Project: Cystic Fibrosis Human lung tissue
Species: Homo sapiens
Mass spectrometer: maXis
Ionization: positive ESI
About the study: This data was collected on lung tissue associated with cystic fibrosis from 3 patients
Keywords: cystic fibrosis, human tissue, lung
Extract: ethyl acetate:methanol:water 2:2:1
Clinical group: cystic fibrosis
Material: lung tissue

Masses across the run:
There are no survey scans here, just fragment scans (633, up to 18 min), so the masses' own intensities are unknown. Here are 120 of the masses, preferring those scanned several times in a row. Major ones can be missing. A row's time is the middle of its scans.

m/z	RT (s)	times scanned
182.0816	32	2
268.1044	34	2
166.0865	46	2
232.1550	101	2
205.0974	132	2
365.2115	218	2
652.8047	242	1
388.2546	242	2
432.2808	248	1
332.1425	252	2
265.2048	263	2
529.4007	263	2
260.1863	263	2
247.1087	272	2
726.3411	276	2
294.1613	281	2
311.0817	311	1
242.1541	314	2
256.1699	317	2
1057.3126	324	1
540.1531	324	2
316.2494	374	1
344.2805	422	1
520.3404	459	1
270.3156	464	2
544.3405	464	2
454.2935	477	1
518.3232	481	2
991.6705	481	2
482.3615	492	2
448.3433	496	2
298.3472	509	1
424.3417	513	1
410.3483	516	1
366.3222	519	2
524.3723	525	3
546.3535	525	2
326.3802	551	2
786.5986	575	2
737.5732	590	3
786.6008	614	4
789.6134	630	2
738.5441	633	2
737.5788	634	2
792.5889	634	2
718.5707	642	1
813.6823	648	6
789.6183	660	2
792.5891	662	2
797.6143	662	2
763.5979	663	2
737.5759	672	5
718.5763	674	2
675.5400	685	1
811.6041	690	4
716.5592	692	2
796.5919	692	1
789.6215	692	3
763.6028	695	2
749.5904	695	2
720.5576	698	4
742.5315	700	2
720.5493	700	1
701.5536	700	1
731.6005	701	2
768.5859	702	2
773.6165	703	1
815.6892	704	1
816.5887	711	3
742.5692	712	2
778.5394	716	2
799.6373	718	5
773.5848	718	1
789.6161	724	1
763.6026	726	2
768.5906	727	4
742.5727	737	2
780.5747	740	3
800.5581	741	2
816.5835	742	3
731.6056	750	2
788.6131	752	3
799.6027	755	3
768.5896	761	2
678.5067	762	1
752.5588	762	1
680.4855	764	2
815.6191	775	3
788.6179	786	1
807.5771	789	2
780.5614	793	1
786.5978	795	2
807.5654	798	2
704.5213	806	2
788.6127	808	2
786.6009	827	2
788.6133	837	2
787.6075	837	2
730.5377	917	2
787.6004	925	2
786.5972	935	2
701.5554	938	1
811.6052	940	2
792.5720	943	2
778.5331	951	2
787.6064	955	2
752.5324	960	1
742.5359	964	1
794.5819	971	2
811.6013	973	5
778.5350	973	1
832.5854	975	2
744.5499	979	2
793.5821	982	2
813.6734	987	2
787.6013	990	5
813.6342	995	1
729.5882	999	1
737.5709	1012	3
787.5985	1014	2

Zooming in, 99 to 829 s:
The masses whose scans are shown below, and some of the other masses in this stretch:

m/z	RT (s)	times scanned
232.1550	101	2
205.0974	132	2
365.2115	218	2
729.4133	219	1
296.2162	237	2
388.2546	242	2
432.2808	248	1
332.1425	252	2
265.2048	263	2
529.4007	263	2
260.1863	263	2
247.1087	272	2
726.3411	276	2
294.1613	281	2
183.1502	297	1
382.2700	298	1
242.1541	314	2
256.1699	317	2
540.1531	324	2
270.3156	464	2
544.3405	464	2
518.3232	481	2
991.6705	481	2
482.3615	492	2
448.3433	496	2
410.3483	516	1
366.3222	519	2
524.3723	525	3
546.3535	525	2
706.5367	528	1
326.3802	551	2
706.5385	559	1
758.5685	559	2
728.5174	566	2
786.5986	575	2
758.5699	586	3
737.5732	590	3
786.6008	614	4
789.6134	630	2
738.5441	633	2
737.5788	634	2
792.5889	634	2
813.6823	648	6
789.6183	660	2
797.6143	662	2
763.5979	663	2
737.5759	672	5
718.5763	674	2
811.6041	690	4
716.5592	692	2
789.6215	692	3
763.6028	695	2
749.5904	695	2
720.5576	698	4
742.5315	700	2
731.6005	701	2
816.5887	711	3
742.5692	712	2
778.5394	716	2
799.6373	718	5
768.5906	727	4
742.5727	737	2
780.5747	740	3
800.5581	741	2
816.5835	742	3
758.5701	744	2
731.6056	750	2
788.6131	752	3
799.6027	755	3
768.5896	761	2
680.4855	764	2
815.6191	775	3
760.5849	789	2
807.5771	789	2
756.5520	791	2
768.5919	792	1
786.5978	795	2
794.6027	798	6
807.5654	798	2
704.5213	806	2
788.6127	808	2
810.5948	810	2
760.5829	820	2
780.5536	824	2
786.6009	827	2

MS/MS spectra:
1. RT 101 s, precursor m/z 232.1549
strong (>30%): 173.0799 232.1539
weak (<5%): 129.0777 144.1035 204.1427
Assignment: Mass differences fit C3H9N to 173.0799. Ion formula probably C11H22NO4+.

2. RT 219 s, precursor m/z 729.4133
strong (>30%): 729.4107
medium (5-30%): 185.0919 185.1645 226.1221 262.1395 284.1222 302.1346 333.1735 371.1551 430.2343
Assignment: Ion C32H57N8O11+, likely [M+H]+ of C32H56N8O11; structure open.

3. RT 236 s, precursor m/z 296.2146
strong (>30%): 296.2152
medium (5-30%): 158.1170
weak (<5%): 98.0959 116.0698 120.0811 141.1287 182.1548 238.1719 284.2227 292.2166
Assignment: Small ions: 120.0811 C8H10N+, 98.0959 C6H12N+. Possible markers: 120.0811 (phenylalanine immonium).

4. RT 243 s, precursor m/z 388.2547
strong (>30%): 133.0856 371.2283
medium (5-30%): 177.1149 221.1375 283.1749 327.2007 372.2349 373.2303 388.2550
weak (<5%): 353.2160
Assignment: Mass differences fit NH3 to 371.2283. Likely Octaethylene glycol, OCCOCCOCCOCCOCCOCCOCCOCCO (C16H34O9, [M+NH4]+).
Ranked candidates for C16H34O9 [M+NH4]+:
- Octaethylene glycol, OCCOCCOCCOCCOCCOCCOCCOCCO: 0.89
- not listed: 0.11

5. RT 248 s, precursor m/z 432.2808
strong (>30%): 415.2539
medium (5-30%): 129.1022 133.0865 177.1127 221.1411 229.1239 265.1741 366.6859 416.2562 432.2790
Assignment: Mass differences fit NH3 to 415.2539. Likely Nonaethylene glycol, OCCOCCOCCOCCOCCOCCOCCOCCOCCO (C18H38O10, [M+NH4]+). Class: Organooxygen compounds.
Ranked candidates for C18H38O10 [M+NH4]+:
- Nonaethylene glycol, OCCOCCOCCOCCOCCOCCOCCOCCOCCO: 0.83
- not listed: 0.17

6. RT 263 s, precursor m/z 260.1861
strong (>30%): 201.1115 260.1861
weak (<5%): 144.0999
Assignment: Mass differences fit C3H9N to 201.1115. Composition C13H26NO4+; not identified further.

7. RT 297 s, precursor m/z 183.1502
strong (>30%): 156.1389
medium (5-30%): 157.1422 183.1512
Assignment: Mass differences fit HCN to 156.1389. Composition C10H19N2O+; not identified further.

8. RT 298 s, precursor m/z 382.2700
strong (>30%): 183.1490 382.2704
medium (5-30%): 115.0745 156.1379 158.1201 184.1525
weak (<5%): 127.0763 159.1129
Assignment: Tentative formulas, best first: C20H36N3O4+ 0.44.

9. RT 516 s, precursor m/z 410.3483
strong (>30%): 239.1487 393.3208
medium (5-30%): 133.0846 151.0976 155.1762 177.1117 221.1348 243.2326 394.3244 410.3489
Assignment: Ion C21H48NO6+, likely [M+NH4]+ of C21H44O6; structure open.
Ranked candidates for C21H44O6 [M+NH4]+:
- 2-[2-[2-[2-(2-undecoxyethoxy)ethoxy]ethoxy]ethoxy]ethanol, CCCCCCCCCCCOCCOCCOCCOCCOCCO: 0.45
- CC(C)CCCCCCCCOCCOCCOCCOCCOCCO: 0.09
- CCC(C)CCCCCCCOCCOCCOCCOCCOCCO: 0.07
- CCCCCCCC(C)CCOCCOCCOCCOCCOCCO: 0.04
- not listed: 0.35

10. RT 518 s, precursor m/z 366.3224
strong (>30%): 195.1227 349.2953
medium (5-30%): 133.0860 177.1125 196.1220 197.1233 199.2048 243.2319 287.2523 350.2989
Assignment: Ion C19H44NO5+, likely [M+NH4]+ of C19H40O5; structure open.
Ranked candidates for C19H40O5 [M+NH4]+:
- 2-[2-[2-(2-undecoxyethoxy)ethoxy]ethoxy]ethanol, CCCCCCCCCCCOCCOCCOCCOCCO: 0.16
- 2-[2-[2-[2-(9-methyldecoxy)ethoxy]ethoxy]ethoxy]ethanol, CC(C)CCCCCCCCOCCOCCOCCOCCO: 0.06
- 2-[2-[2-[2-(8-methyldecoxy)ethoxy]ethoxy]ethoxy]ethanol, CCC(C)CCCCCCCOCCOCCOCCOCCO: 0.04
- not listed: 0.74

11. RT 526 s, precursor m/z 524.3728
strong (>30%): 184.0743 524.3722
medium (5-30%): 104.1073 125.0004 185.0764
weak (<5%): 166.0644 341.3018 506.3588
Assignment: Fragments are those of a lysophosphatidylcholine. Mass fits LPC 18:0, C26H54NO7P, as [M+H]+. Branching and the place of the chain on the backbone are not determined.

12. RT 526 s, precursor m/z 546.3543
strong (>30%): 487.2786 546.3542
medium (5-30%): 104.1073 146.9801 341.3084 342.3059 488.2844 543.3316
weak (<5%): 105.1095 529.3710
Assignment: Appears at about the same time as scan 11, and the two masses fit one molecule, C26H54NO7P, as [M+H]+ there and [M+Na]+ here. [M+Na]+ of C26H54NO7P. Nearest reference: LPC 18:0; the fit is partial. Branching and the place of the chain on the backbone are not determined.

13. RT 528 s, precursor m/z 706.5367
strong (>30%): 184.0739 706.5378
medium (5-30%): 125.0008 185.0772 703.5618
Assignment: Ion C38H77NO8P+, likely [M+H]+ of C38H76NO8P; structure open.

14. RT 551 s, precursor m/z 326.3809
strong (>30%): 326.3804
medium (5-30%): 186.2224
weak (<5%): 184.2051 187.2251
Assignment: [M]+ of C22H48N: Didecyl-dimethylammonium, CCCCCCCCCC[N+](C)(C)CCCCCCCCCC, or an isomer much like it. Class: Organonitrogen compounds.

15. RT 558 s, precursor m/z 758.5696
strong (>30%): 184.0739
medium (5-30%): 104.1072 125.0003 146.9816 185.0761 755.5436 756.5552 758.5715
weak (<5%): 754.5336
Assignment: [M+H]+ of PC 34:2, C42H80NO8P.

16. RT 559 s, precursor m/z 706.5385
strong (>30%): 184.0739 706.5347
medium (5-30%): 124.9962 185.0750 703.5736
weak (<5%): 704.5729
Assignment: phosphatidylcholine; PC 30:0; C38H76NO8P; [M+H]+. Only the total of carbons and double bonds is known.

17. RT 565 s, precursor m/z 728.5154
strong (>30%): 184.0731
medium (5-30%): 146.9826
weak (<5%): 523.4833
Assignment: Composition C38H76NNaO8P+; not identified further. This ion alone may not settle the call.

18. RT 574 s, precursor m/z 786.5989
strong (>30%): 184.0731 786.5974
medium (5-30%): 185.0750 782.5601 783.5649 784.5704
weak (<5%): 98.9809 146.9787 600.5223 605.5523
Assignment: Composition C44H85NO8P+; not identified further.

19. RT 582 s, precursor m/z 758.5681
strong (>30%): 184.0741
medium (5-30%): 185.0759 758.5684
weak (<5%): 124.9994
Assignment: Lipid: PC 34:2 (C42H80NO8P, [M+H]+). Sum composition; the individual chains are not resolved.

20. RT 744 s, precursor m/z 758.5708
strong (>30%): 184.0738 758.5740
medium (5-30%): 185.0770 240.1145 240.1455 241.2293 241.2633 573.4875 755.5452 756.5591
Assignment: phosphatidylcholine; PC 34:2; C42H80NO8P; [M+H]+. Only the total of carbons and double bonds is known.

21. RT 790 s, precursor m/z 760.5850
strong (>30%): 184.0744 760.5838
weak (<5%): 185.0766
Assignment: phosphatidylcholine; PC 34:1; C42H82NO8P; [M+H]+.

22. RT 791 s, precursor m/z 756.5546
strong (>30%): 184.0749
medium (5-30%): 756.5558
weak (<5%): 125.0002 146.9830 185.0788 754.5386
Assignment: Ion C42H79NO8P+, likely [M+H]+ of C42H78NO8P; structure open.

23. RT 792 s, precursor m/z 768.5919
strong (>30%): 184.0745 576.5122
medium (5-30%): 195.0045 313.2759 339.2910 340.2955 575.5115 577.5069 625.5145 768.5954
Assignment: Level 3: PC O-36:4 | C44H82NO7P | [M+H]+.

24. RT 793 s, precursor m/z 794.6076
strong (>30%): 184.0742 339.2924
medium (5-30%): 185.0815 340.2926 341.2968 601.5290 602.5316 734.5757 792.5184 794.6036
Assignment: Lipid: PC O-38:5 (C46H84NO7P, [M+H]+). Sum composition; the individual chains are not resolved.

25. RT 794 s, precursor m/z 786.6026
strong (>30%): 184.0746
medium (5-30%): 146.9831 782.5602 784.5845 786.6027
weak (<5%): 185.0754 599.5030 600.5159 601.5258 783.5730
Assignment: Composition C44H85NO8P+; not identified further.

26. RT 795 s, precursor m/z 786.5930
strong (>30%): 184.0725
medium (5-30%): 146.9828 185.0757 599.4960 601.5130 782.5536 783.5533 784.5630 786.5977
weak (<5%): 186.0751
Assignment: Composition C44H85NO8P+; not identified further. Class: Glycerophospholipids.

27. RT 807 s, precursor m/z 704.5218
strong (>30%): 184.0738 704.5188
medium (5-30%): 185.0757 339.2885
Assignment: Ion C38H75NO8P+, likely [M+H]+ of C38H74NO8P; structure open. Class: Glycerophospholipids.

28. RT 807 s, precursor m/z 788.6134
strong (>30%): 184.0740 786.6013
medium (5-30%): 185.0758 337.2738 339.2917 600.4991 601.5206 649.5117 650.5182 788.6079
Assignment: PC 36:1, C44H86NO8P, [M+H]+; phosphatidylcholine by its class-specific fragments.

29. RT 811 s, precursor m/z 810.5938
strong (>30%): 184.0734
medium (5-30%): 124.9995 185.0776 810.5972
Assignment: Ion C46H85NO8P+, likely [M+H]+ of C46H84NO8P; structure open.

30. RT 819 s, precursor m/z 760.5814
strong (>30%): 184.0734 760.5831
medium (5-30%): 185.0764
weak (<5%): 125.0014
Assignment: Ion C42H83NO8P+, likely [M+H]+ of C42H82NO8P; structure open.

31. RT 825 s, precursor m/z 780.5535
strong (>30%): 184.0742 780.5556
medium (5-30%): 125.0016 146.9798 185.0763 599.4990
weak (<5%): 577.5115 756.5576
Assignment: Ion C44H79NO8P+, likely [M+H]+ of C44H78NO8P; structure open.

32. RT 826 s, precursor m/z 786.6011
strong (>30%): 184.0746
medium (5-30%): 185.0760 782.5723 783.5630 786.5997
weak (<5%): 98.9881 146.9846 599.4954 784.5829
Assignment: Composition C44H85NO8P+; not identified further.

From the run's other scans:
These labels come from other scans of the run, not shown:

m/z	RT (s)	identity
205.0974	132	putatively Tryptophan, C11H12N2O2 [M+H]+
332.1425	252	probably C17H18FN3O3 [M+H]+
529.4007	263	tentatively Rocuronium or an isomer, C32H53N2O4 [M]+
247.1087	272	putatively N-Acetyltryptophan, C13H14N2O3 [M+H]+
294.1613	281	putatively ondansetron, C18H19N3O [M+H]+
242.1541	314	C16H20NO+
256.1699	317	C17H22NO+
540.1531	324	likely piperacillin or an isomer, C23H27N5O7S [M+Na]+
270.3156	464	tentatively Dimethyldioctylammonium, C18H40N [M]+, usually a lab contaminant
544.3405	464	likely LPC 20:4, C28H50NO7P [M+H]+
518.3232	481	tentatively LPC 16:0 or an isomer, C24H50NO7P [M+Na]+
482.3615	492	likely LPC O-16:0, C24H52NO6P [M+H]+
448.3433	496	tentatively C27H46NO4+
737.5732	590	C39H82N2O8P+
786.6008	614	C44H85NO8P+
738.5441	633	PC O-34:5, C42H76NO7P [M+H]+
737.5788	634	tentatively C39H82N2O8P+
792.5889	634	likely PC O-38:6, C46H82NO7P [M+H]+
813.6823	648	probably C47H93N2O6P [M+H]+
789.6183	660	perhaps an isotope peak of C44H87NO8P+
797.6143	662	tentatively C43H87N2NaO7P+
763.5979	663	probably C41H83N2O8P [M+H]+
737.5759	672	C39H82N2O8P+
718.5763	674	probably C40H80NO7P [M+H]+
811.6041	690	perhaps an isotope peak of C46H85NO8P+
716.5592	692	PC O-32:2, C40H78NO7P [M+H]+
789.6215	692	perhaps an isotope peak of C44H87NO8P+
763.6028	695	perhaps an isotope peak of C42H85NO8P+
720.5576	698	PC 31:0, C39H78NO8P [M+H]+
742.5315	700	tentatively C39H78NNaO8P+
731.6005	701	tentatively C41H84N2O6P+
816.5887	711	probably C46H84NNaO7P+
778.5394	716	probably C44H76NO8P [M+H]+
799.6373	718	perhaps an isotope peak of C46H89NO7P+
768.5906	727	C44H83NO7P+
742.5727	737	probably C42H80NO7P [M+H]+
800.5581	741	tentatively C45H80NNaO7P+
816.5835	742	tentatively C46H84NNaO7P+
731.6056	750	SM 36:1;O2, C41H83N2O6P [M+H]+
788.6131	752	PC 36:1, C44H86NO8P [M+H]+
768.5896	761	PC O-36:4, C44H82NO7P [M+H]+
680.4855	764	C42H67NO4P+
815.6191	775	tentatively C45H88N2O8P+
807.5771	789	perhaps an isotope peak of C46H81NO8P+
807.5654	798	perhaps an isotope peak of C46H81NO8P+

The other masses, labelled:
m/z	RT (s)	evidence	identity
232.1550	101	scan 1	tentatively C11H22NO4+
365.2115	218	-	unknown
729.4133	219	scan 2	probably C32H56N8O11 [M+H]+
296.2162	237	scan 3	unknown
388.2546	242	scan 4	likely Octaethylene glycol, C16H34O9 [M+NH4]+, usually a lab contaminant
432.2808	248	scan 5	likely Nonaethylene glycol, C18H38O10 [M+NH4]+, usually a lab contaminant
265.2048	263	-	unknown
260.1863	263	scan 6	C13H26NO4+
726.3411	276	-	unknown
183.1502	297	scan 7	C10H19N2O+
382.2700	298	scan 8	unknown
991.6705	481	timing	probably [2M+H]+ of the molecule that gives 518.3232 (tentatively LPC 16:0 or an isomer)
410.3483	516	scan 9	probably C21H44O6 [M+NH4]+
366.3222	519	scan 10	probably C19H40O5 [M+NH4]+
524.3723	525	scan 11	LPC 18:0, C26H54NO7P [M+H]+
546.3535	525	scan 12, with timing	probably [M+Na]+ of the molecule that gives 524.3723 (LPC 18:0)
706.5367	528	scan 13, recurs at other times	probably C38H76NO8P [M+H]+ (perhaps background, or a peak's tail)
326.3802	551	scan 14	Didecyl-dimethylammonium or an isomer, C22H48N [M]+, usually a lab contaminant
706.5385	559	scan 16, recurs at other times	PC 30:0, C38H76NO8P [M+H]+ (perhaps background, or a peak's tail)
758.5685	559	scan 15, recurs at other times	PC 34:2, C42H80NO8P [M+H]+ (perhaps background, or a peak's tail)
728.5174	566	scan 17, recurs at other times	probably C38H76NNaO8P+ (perhaps background, or a peak's tail)
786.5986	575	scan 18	C44H85NO8P+
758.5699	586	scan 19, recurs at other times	PC 34:2, C42H80NO8P [M+H]+ (perhaps background, or a peak's tail)
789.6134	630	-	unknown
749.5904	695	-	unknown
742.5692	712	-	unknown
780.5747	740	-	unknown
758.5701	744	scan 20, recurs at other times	PC 34:2, C42H80NO8P [M+H]+ (perhaps background, or a peak's tail)
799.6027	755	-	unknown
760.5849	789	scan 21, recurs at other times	PC 34:1, C42H82NO8P [M+H]+ (perhaps background, or a peak's tail)
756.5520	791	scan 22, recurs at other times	probably C42H78NO8P [M+H]+ (perhaps background, or a peak's tail)
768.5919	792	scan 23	PC O-36:4, C44H82NO7P [M+H]+
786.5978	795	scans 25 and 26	C44H85NO8P+
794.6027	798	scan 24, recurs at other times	PC O-38:5, C46H84NO7P [M+H]+ (perhaps background, or a peak's tail)
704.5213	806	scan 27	probably C38H74NO8P [M+H]+
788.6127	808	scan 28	PC 36:1, C44H86NO8P [M+H]+
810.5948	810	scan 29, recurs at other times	probably C46H84NO8P [M+H]+ (perhaps background, or a peak's tail)
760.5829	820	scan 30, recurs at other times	probably C42H82NO8P [M+H]+ (perhaps background, or a peak's tail)
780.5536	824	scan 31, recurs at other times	probably C44H78NO8P [M+H]+ (perhaps background, or a peak's tail)
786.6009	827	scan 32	C44H85NO8P+

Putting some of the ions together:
- At 481 s, 2 masses probably come from one molecule, tentatively LPC 16:0 or an isomer (C24H50NO7P): 518.3232 [M+Na]+ and 991.6705 [2M+H]+.
- At 525 s, 2 masses probably come from one molecule, LPC 18:0 (C26H54NO7P): 524.3723 [M+H]+ and 546.3535 [M+Na]+.